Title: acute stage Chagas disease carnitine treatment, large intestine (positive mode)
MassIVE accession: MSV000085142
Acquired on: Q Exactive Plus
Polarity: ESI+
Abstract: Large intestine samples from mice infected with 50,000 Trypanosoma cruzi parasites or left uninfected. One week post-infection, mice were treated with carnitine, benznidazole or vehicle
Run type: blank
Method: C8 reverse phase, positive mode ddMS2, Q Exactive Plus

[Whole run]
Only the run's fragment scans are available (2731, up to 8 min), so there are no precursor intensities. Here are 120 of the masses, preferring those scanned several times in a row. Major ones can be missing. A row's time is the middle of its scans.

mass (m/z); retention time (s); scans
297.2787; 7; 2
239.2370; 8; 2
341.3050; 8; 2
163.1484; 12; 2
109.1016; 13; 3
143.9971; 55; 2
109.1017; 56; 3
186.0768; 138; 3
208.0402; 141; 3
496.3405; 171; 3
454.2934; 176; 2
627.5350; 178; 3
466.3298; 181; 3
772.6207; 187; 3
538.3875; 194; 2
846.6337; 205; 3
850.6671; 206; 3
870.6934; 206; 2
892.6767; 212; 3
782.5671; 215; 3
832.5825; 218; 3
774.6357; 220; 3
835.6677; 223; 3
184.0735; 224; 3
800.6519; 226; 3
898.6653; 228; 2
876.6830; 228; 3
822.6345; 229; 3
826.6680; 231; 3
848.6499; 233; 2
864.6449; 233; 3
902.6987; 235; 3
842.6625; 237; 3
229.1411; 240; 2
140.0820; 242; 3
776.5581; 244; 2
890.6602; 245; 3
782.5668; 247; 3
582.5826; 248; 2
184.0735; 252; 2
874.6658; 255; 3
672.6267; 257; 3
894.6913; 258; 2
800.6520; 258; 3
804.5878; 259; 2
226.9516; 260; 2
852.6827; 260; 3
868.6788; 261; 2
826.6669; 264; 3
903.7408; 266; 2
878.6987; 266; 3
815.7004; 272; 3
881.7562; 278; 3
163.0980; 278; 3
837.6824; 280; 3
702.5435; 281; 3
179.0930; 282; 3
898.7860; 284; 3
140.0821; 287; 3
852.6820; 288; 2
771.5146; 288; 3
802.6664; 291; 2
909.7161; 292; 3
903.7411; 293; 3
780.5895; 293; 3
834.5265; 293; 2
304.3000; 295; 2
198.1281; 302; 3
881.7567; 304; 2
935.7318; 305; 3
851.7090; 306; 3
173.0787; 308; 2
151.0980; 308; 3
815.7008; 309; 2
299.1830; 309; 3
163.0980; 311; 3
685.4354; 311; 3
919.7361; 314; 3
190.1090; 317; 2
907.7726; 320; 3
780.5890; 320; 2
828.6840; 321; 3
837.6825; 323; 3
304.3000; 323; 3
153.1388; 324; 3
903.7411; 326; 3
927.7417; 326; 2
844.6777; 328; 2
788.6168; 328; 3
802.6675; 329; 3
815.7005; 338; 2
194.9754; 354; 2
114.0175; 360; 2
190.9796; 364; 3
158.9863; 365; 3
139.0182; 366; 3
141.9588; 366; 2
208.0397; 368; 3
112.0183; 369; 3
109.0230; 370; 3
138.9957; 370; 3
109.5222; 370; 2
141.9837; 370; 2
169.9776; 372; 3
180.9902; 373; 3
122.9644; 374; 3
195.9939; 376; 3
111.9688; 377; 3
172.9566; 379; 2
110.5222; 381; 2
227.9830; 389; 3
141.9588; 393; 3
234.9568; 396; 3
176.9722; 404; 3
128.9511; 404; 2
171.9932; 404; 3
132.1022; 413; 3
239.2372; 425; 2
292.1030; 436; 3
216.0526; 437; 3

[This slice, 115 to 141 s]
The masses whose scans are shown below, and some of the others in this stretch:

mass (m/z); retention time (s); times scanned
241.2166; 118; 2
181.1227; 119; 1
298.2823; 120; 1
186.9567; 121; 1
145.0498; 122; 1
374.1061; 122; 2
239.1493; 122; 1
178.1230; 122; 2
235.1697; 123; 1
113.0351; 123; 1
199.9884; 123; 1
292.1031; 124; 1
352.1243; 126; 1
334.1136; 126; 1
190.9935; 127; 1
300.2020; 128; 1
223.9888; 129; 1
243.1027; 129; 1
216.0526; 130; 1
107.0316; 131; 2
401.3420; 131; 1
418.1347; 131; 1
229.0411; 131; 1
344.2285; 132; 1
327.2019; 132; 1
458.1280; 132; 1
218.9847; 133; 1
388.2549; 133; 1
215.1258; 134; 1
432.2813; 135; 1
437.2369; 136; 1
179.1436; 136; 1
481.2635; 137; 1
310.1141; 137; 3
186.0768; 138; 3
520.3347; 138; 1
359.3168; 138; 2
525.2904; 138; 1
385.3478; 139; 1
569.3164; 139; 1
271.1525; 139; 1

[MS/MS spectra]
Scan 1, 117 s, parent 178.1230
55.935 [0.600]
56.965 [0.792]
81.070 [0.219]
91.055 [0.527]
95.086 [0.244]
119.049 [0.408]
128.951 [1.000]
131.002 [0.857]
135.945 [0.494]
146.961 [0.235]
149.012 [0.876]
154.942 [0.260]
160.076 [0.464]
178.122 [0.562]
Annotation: Best ion formula, uncertain: C11H16NO+. Some main peaks are unassigned, so the spectrum may be mixed.

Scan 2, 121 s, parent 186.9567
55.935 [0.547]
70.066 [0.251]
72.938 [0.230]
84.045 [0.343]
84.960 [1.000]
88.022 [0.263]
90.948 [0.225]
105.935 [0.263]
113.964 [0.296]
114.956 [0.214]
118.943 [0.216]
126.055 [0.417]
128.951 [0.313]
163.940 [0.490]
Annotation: Likely inorganic or metal-containing ion. Estimated probability 0.80.

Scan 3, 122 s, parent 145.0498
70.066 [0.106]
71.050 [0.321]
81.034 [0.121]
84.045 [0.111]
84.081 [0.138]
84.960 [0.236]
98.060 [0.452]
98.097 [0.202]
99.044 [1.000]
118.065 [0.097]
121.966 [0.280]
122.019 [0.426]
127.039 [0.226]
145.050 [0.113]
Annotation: Losses from the precursor: H2O to 127.039, CH2O2 to 99.044, CH2O2 + H2O to 81.034, C2H2O3 to 71.050. Small ions: 127.039 C6H7O3+, 99.044 C5H7O2+, 84.045 C4H6NO+, 81.034 C5H5O+, 71.050 C4H7O+. No confident formula. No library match.

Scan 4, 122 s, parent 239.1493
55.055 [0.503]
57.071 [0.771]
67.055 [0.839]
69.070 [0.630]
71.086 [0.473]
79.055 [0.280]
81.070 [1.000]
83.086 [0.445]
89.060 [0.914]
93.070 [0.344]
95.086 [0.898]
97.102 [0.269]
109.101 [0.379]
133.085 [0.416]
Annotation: Small ions: 89.060 C4H9O2+, 71.086 C5H11+. No confident formula. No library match.

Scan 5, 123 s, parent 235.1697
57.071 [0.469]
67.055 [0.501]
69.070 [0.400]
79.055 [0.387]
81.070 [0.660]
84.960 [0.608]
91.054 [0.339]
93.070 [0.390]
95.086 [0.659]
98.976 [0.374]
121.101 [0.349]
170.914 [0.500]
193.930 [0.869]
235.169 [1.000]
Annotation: Small ions: 95.086 C7H11+, 93.070 C7H9+, 91.054 C7H7+, 81.070 C6H9+, 79.055 C6H7+, 69.070 C5H9+, 67.055 C5H7+, 57.071 C4H9+. No confident formula. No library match.

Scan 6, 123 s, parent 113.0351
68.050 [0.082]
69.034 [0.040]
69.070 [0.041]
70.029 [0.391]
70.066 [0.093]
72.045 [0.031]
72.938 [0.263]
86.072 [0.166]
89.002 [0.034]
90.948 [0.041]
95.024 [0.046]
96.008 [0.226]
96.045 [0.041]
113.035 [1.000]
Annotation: Tentatively Uracil, O=c1cc[nH]c(=O)[nH]1 or a related isomer (C4H4N2O2, [M+H]+).

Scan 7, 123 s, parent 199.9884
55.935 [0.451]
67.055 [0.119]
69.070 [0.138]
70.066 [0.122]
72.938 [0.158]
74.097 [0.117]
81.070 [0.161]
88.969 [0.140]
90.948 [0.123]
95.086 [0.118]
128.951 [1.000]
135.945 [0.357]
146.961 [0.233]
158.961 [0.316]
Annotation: Likely inorganic or metal-containing ion. Estimated probability 0.80.

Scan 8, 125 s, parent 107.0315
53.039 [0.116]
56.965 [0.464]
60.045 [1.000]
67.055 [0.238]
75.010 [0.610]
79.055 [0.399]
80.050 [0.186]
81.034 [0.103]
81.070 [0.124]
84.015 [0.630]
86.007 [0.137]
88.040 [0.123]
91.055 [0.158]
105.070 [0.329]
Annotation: No confident formula. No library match.

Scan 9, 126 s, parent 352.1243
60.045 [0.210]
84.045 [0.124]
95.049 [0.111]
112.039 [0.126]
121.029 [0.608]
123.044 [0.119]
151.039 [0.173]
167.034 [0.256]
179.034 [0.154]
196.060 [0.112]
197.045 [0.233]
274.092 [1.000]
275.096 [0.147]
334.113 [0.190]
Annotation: Ion C13H22NO10+, likely [M+H]+ of C13H21NO10; structure open. Estimated probability 0.95. Class: Organooxygen compounds.
Chance of each structure for C13H21NO10 [M+H]+:
  N-Acetyl-9-O-acetylneuraminic acid, CC(=O)NC1C(O)CC(O)(C(=O)O)OC1C(O)C(O)COC(C)=O: 28%
  CC(=O)NC1C(OC(C)=O)CC(O)(C(=O)O)OC1C(O)C(O)CO: 12%
  7-O-Acetyl-N-acetylneuraminic acid, CC(=O)NC1C(O)CC(O)(C(=O)O)OC1C(OC(C)=O)C(O)CO: 7%
  CC(=O)NC1C(O)CC(OC(C)=O)(C(=O)O)OC1C(O)C(O)CO: 4%
  CC(=O)N(C(C)=O)C1C(O)CC(O)(C(=O)O)OC1C(O)C(O)CO: 3%
  none of these: 46%
Assigned peaks:
  179.034 C9H7O4+
  167.034 C8H7O4+
  151.039 C8H7O3+
  123.044 C7H7O2+
  121.029 C7H5O2+
  112.039 C5H6NO2+
  95.049 C6H7O+
  84.045 C4H6NO+
  60.045 C2H6NO+

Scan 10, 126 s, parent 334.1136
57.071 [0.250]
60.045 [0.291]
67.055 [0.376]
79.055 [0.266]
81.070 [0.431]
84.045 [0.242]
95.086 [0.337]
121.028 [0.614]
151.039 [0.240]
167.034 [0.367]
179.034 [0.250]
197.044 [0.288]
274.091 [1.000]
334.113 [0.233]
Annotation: The ion is C13H20NO9+. Estimated probability 0.96.
Chance of each structure:
  5-N-Acetyl-9-O-acetyl-2-deoxy-2,3-didehydro-neuraminic acid, CC(=O)NC1C(O)C=C(C(=O)O)OC1C(O)C(O)COC(C)=O as [M+H]+: 5%
  N-Acetyl-9-O-acetylneuraminic acid, CC(=O)NC1C(O)CC(O)(C(=O)O)OC1C(O)C(O)COC(C)=O as [M+H-H2O]+: 5%
  CC(=O)NC1C(O)CC(OC(C)=O)(C(=O)O)OC1C(O)C(O)CO as [M+H-H2O]+: 3%
  none of these: 87%
Assigned peaks:
  334.113 C13H20NO9+ (precursor)
  197.044 C9H9O5+
  179.034 C9H7O4+
  167.034 C8H7O4+
  151.039 C8H7O3+
  121.028 C7H5O2+
  95.086 C7H11+
  84.045 C4H6NO+
  81.070 C6H9+
  79.055 C6H7+
  67.055 C5H7+
  60.045 C2H6NO+
  57.071 C4H9+

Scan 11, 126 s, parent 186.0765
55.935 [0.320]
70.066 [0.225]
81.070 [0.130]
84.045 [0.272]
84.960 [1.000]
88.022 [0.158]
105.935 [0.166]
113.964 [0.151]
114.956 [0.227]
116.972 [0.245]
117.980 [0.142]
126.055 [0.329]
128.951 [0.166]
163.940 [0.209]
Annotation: Best ion formula, uncertain: C8H12NO4+. This scan alone may not settle the call. Some main peaks are unassigned, so the spectrum may be mixed.

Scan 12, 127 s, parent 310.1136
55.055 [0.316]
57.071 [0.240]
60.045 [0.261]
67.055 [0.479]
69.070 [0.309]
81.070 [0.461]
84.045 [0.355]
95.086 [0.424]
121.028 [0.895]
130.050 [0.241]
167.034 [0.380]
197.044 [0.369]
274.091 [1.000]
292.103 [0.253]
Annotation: Ion C11H20NO9+, likely [M+H]+ of C11H19NO9; structure open. Estimated probability 0.93.
Assigned peaks:
  292.103 C11H18NO8+ loss of H2O
  197.044 C9H9O5+
  167.034 C8H7O4+
  130.050 C5H8NO3+
  121.028 C7H5O2+
  95.086 C7H11+
  84.045 C4H6NO+
  81.070 C6H9+
  69.070 C5H9+
  67.055 C5H7+
  60.045 C2H6NO+
  57.071 C4H9+
  55.055 C4H7+

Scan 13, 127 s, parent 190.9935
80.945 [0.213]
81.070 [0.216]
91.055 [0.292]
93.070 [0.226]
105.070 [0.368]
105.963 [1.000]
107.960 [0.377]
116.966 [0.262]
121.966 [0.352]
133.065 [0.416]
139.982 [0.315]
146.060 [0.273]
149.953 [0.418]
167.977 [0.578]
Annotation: No confident formula. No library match.

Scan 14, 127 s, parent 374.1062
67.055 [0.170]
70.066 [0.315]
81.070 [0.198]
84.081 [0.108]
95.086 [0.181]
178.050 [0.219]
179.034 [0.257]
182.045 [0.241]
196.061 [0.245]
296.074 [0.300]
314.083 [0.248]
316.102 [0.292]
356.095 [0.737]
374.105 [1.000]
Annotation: Ion C13H21NNaO10+, likely [M+Na]+ of C13H21NO10; structure open. This scan alone may not settle the call. Estimated probability 0.83.
Chance of each structure for C13H21NO10 [M+Na]+:
  N-Acetyl-9-O-acetylneuraminic acid, CC(=O)NC1C(O)CC(O)(C(=O)O)OC1C(O)C(O)COC(C)=O: 15%
  CC(=O)NC1C(OC(C)=O)CC(O)(C(=O)O)OC1C(O)C(O)CO: 7%
  CC(=O)N(C(C)=O)C1C(O)CC(O)(C(=O)O)OC1C(O)C(O)CO: 4%
  7-O-Acetyl-N-acetylneuraminic acid, CC(=O)NC1C(O)CC(O)(C(=O)O)OC1C(OC(C)=O)C(O)CO: 3%
  none of these: 71%
Assigned peaks:
  374.105 C13H21NNaO10+ (precursor)
  356.095 C13H19NNaO9+ loss of H2O
  316.102 C11H19NNaO8+ loss of C2H2O2
  196.061 C9H10NO4+
  182.045 C8H8NO4+
  179.034 C9H7O4+
  178.050 C9H8NO3+
  95.086 C7H11+
  84.081 C5H10N+
  81.070 C6H9+
  70.066 C4H8N+
  67.055 C5H7+

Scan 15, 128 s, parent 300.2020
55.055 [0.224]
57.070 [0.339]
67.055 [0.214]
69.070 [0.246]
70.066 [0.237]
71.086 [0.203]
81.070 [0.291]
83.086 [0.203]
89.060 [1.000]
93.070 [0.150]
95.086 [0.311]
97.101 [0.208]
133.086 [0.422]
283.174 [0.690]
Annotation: Best ion formula, uncertain: C12H30NO7+. Estimated probability 0.66.
Chance of each structure for C12H26O7 [M+NH4]+:
  Hexaethylene glycol, OCCOCCOCCOCCOCCOCCO: 26%
  none of these: 74%
Assigned peaks:
  133.086 C6H13O3+
  97.101 C7H13+
  95.086 C7H11+
  93.070 C7H9+
  89.060 C4H9O2+
  83.086 C6H11+
  81.070 C6H9+
  71.086 C5H11+
  70.066 C4H8N+
  69.070 C5H9+
  67.055 C5H7+
  57.070 C4H9+
  55.055 C4H7+

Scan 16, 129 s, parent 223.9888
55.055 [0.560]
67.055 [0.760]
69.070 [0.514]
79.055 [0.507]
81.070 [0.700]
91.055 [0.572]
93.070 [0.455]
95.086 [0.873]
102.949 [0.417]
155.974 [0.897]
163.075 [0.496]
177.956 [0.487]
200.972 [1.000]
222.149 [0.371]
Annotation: Likely inorganic or metal-containing ion. This scan alone may not settle the call. Estimated probability 0.78.

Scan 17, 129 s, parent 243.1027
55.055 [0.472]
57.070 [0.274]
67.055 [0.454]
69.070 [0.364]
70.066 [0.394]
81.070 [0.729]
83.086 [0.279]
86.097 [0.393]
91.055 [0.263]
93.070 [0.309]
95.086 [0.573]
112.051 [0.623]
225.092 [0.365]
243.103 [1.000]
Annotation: Losses from the precursor: H2O to 225.092. Formula candidates: C8H15N6OS+, score 0.83. Top candidate: [M+H]+ of C8H14N6OS. Under C8H15N6OS+: fragments: 225.092 C8H13N6S+, 112.051 C4H6N3O+, 86.097 C5H12N+, 70.066 C4H8N+, 57.070 C4H9+, 55.055 C4H7+. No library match.

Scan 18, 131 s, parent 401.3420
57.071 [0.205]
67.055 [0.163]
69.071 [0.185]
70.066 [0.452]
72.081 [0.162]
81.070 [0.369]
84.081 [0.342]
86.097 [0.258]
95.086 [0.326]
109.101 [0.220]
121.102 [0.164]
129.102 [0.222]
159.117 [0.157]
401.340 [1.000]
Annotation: Small ions: 159.117 C12H15+, 129.102 C6H13N2O+, 109.101 C8H13+, 95.086 C7H11+, 86.097 C5H12N+, 84.081 C5H10N+, 81.070 C6H9+, 72.081 C4H10N+, 70.066 C4H8N+, 69.071 C5H9+, 67.055 C5H7+, 57.071 C4H9+. No confident formula. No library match.

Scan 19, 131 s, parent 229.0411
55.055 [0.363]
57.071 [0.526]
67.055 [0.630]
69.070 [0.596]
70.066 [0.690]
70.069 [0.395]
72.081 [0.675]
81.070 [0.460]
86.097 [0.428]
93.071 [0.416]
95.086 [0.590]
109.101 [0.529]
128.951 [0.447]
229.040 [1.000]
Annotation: Small ions: 70.066 C4H8N+. No confident formula. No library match.

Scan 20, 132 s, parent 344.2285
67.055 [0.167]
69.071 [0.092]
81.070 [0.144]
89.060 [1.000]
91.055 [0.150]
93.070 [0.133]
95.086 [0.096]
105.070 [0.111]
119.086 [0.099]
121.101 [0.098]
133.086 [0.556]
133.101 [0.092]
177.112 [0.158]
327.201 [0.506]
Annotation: [M+NH4]+ of C14H30O8; best candidate, uncertain: heptaethylene glycol, OCCOCCOCCOCCOCCOCCOCCO. Estimated probability 0.56.
Chance of each structure for C14H30O8 [M+NH4]+:
  heptaethylene glycol, OCCOCCOCCOCCOCCOCCOCCO: 56%
  none of these: 44%
Assigned peaks:
  177.112 C8H17O4+
  133.101 C10H13+
  133.086 C6H13O3+
  119.086 C9H11+
  105.070 C8H9+
  95.086 C7H11+
  93.070 C7H9+
  91.055 C7H7+
  89.060 C4H9O2+
  81.070 C6H9+
  69.071 C5H9+
  67.055 C5H7+

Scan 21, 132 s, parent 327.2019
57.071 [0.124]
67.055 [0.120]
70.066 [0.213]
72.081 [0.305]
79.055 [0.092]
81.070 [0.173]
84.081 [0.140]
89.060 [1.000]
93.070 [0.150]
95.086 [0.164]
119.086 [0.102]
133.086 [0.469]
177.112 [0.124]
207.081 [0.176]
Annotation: Comes out with scan 20, and together they fit one molecule, C14H30O8, as [M+NH4]+ there and [M+H]+ here. Without that clue: Small ions: 133.086 C6H13O3+, 119.086 C9H11+, 95.086 C7H11+, 93.070 C7H9+, 89.060 C4H9O2+, 84.081 C5H10N+, 81.070 C6H9+, 79.055 C6H7+, 72.081 C4H10N+, 70.066 C4H8N+, 67.055 C5H7+, 57.071 C4H9+. No confident formula. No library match.

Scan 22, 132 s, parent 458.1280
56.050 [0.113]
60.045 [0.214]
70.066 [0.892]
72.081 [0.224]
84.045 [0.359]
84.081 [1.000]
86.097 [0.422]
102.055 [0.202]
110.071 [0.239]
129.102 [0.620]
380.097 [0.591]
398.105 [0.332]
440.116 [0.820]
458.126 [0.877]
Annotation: Ion C17H25NNaO12+, likely [M+Na]+ of C17H25NO12; structure open. Another ion of the same compound would help confirm this. Estimated probability 0.87.
Assigned peaks:
  458.126 C17H25NNaO12+ (precursor)
  440.116 C17H23NNaO11+ loss of H2O
  380.097 C15H19NNaO9+ loss of C2H6O3
  102.055 C4H8NO2+
  86.097 C5H12N+
  84.081 C5H10N+
  84.045 C4H6NO+
  72.081 C4H10N+
  70.066 C4H8N+
  60.045 C2H6NO+
  56.050 C3H6N+

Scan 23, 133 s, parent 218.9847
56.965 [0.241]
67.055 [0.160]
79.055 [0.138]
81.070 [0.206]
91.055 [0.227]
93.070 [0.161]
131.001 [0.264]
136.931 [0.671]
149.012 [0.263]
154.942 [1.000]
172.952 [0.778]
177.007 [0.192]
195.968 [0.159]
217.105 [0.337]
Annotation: No confident formula. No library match.

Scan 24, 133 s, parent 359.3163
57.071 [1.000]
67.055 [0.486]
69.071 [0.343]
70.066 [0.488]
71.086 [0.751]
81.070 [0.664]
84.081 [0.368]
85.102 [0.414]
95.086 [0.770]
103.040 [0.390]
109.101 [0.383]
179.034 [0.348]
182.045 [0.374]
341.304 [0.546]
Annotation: Small ions: 109.101 C8H13+, 103.040 C4H7O3+, 95.086 C7H11+, 85.102 C6H13+, 84.081 C5H10N+, 81.070 C6H9+, 71.086 C5H11+, 70.066 C4H8N+, 69.071 C5H9+, 67.055 C5H7+. No confident formula. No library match.

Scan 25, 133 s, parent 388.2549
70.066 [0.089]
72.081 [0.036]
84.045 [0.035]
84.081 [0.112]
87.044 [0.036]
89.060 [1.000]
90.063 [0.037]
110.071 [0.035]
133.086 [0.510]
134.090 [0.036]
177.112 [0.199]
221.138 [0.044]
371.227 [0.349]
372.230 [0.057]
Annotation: [M+NH4]+ of C16H34O9, probably Octaethylene glycol, OCCOCCOCCOCCOCCOCCOCCOCCO. Estimated probability 0.89. Class: Organooxygen compounds.
Chance of each structure for C16H34O9 [M+NH4]+:
  Octaethylene glycol, OCCOCCOCCOCCOCCOCCOCCOCCO: 89%
  none of these: 11%
Assigned peaks:
  177.112 C8H17O4+
  133.086 C6H13O3+
  89.060 C4H9O2+

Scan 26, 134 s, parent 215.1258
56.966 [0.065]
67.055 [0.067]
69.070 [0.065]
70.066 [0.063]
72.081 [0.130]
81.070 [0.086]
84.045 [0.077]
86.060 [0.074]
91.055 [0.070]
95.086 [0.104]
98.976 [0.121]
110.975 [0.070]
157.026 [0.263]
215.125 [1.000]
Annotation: Small ions: 72.081 C4H10N+, 70.066 C4H8N+. No confident formula. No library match.

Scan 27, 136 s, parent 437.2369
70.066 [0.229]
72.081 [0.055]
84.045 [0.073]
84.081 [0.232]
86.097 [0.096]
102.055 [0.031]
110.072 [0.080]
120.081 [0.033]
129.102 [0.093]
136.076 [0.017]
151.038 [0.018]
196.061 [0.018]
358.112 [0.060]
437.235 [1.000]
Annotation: Small ions: 136.076 C8H10NO+, 129.102 C6H13N2O+, 120.081 C8H10N+, 110.072 C5H8N3+, 102.055 C4H8NO2+, 86.097 C5H12N+, 84.081 C5H10N+, 84.045 C4H6NO+, 72.081 C4H10N+, 70.066 C4H8N+. No confident formula. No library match.

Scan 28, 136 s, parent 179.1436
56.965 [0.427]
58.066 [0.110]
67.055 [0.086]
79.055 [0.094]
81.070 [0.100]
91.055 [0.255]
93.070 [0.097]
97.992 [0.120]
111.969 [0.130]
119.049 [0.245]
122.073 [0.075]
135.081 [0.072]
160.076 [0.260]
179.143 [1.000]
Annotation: Ion C12H19O+, likely [M+H]+ of C12H18O; structure open.

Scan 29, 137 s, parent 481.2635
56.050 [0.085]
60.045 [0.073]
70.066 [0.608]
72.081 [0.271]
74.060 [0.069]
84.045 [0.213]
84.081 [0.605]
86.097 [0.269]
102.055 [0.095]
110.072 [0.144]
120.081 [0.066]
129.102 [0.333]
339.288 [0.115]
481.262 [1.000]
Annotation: Small ions: 129.102 C6H13N2O+, 120.081 C8H10N+, 110.072 C5H8N3+, 102.055 C4H8NO2+, 86.097 C5H12N+, 84.081 C5H10N+, 84.045 C4H6NO+, 74.060 C3H8NO+, 72.081 C4H10N+, 70.066 C4H8N+, 60.045 C2H6NO+, 56.050 C3H6N+. No confident formula. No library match.

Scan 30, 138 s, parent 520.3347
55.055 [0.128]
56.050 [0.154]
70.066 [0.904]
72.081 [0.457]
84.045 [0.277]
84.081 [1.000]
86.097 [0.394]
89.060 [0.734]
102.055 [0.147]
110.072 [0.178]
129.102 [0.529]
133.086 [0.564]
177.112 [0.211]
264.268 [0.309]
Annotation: The ion is C22H50NO12+. Estimated probability 0.91. Class: Organooxygen compounds. This scan alone may not settle the call.
Assigned peaks:
  177.112 C8H17O4+
  133.086 C6H13O3+
  89.060 C4H9O2+
  55.055 C4H7+

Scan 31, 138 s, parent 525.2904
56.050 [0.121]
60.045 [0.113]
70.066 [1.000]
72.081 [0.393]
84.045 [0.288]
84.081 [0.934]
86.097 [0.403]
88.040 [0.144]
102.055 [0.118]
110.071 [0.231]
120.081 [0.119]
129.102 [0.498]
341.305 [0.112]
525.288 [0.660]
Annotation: Small ions: 129.102 C6H13N2O+, 120.081 C8H10N+, 110.071 C5H8N3+, 102.055 C4H8NO2+, 88.040 C3H6NO2+, 86.097 C5H12N+, 84.081 C5H10N+, 84.045 C4H6NO+, 72.081 C4H10N+, 70.066 C4H8N+, 60.045 C2H6NO+, 56.050 C3H6N+. No confident formula. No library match.

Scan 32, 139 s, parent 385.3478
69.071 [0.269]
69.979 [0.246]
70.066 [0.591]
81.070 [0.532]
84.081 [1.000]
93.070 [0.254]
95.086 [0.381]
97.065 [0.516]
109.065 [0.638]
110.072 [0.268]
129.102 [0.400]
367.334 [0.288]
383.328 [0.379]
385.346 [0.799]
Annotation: Small ions: 129.102 C6H13N2O+, 110.072 C5H8N3+, 109.065 C7H9O+, 97.065 C6H9O+, 95.086 C7H11+, 93.070 C7H9+, 84.081 C5H10N+, 81.070 C6H9+, 70.066 C4H8N+, 69.071 C5H9+. No confident formula. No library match.

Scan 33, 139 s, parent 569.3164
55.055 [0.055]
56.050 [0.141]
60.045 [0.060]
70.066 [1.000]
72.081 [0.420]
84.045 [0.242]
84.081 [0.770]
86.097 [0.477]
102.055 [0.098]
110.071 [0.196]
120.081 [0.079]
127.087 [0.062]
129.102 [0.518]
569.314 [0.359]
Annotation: Small ions: 129.102 C6H13N2O+, 127.087 C6H11N2O+, 120.081 C8H10N+, 110.071 C5H8N3+, 102.055 C4H8NO2+, 86.097 C5H12N+, 84.081 C5H10N+, 84.045 C4H6NO+, 72.081 C4H10N+, 70.066 C4H8N+, 60.045 C2H6NO+, 56.050 C3H6N+, 55.055 C4H7+. Formula candidates: C31H45N4O4S+, score 0.11. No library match.

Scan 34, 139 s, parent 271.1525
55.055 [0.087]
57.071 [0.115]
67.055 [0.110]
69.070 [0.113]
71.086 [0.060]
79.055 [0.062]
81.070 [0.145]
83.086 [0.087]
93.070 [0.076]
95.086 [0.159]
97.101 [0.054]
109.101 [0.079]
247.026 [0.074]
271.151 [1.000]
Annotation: Small ions: 109.101 C8H13+, 97.101 C7H13+, 95.086 C7H11+, 93.070 C7H9+, 83.086 C6H11+, 81.070 C6H9+, 79.055 C6H7+, 71.086 C5H11+, 69.070 C5H9+, 67.055 C5H7+. No confident formula. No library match.

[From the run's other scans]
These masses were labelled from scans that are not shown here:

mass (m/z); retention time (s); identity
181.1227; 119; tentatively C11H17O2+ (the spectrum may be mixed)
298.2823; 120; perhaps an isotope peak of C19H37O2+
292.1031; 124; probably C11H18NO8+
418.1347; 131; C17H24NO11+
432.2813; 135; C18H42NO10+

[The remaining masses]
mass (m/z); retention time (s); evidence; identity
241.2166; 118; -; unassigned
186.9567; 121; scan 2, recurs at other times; probably an inorganic or metal-containing ion (perhaps background, or a peak's tail)
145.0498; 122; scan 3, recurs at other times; unassigned (perhaps background, or a peak's tail)
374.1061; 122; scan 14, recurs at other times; probably C13H21NO10 [M+Na]+ (perhaps background, or a peak's tail)
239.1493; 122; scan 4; unassigned
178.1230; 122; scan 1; tentatively C11H16NO+ (the spectrum may be mixed)
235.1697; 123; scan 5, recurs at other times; unassigned (perhaps background, or a peak's tail)
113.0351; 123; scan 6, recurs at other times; tentatively Uracil or an isomer, C4H4N2O2 [M+H]+ (perhaps background, or a peak's tail)
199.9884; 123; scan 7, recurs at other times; probably an inorganic or metal-containing ion (perhaps background, or a peak's tail)
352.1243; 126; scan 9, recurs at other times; probably C13H21NO10 [M+H]+ (perhaps background, or a peak's tail)
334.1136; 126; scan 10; C13H20NO9+
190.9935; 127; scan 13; unassigned
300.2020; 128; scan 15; tentatively C12H30NO7+
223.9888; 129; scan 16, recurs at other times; probably an inorganic or metal-containing ion (perhaps background, or a peak's tail)
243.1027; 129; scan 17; unassigned
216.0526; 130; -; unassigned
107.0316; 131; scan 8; unassigned
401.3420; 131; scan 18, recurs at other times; unassigned (perhaps background, or a peak's tail)
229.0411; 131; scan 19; unassigned
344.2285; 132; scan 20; tentatively heptaethylene glycol, C14H30O8 [M+NH4]+, usually a lab contaminant
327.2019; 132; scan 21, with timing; probably [M+H]+ of the molecule that gives 344.2285 (tentatively heptaethylene glycol), usually a lab contaminant
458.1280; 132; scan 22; probably C17H25NO12 [M+Na]+
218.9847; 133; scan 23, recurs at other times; unassigned (perhaps background, or a peak's tail)
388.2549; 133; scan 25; likely Octaethylene glycol, C16H34O9 [M+NH4]+, usually a lab contaminant
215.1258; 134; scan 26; unassigned
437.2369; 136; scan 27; unassigned
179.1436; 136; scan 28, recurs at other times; probably C12H18O [M+H]+ (perhaps background, or a peak's tail)
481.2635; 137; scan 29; unassigned
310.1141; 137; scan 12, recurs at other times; probably C11H19NO9 [M+H]+ (perhaps background, or a peak's tail)
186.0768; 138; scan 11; tentatively C8H12NO4+ (the spectrum may be mixed)
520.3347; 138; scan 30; probably C22H50NO12+
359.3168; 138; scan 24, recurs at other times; unassigned (perhaps background, or a peak's tail)
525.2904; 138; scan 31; unassigned
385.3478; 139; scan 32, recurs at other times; unassigned (perhaps background, or a peak's tail)
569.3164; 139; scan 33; unassigned
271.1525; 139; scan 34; unassigned

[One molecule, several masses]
- At 132 s, 2 masses probably come from one molecule, tentatively heptaethylene glycol (C14H30O8), usually a lab contaminant: 344.2285 [M+NH4]+ and 327.2019 [M+H]+.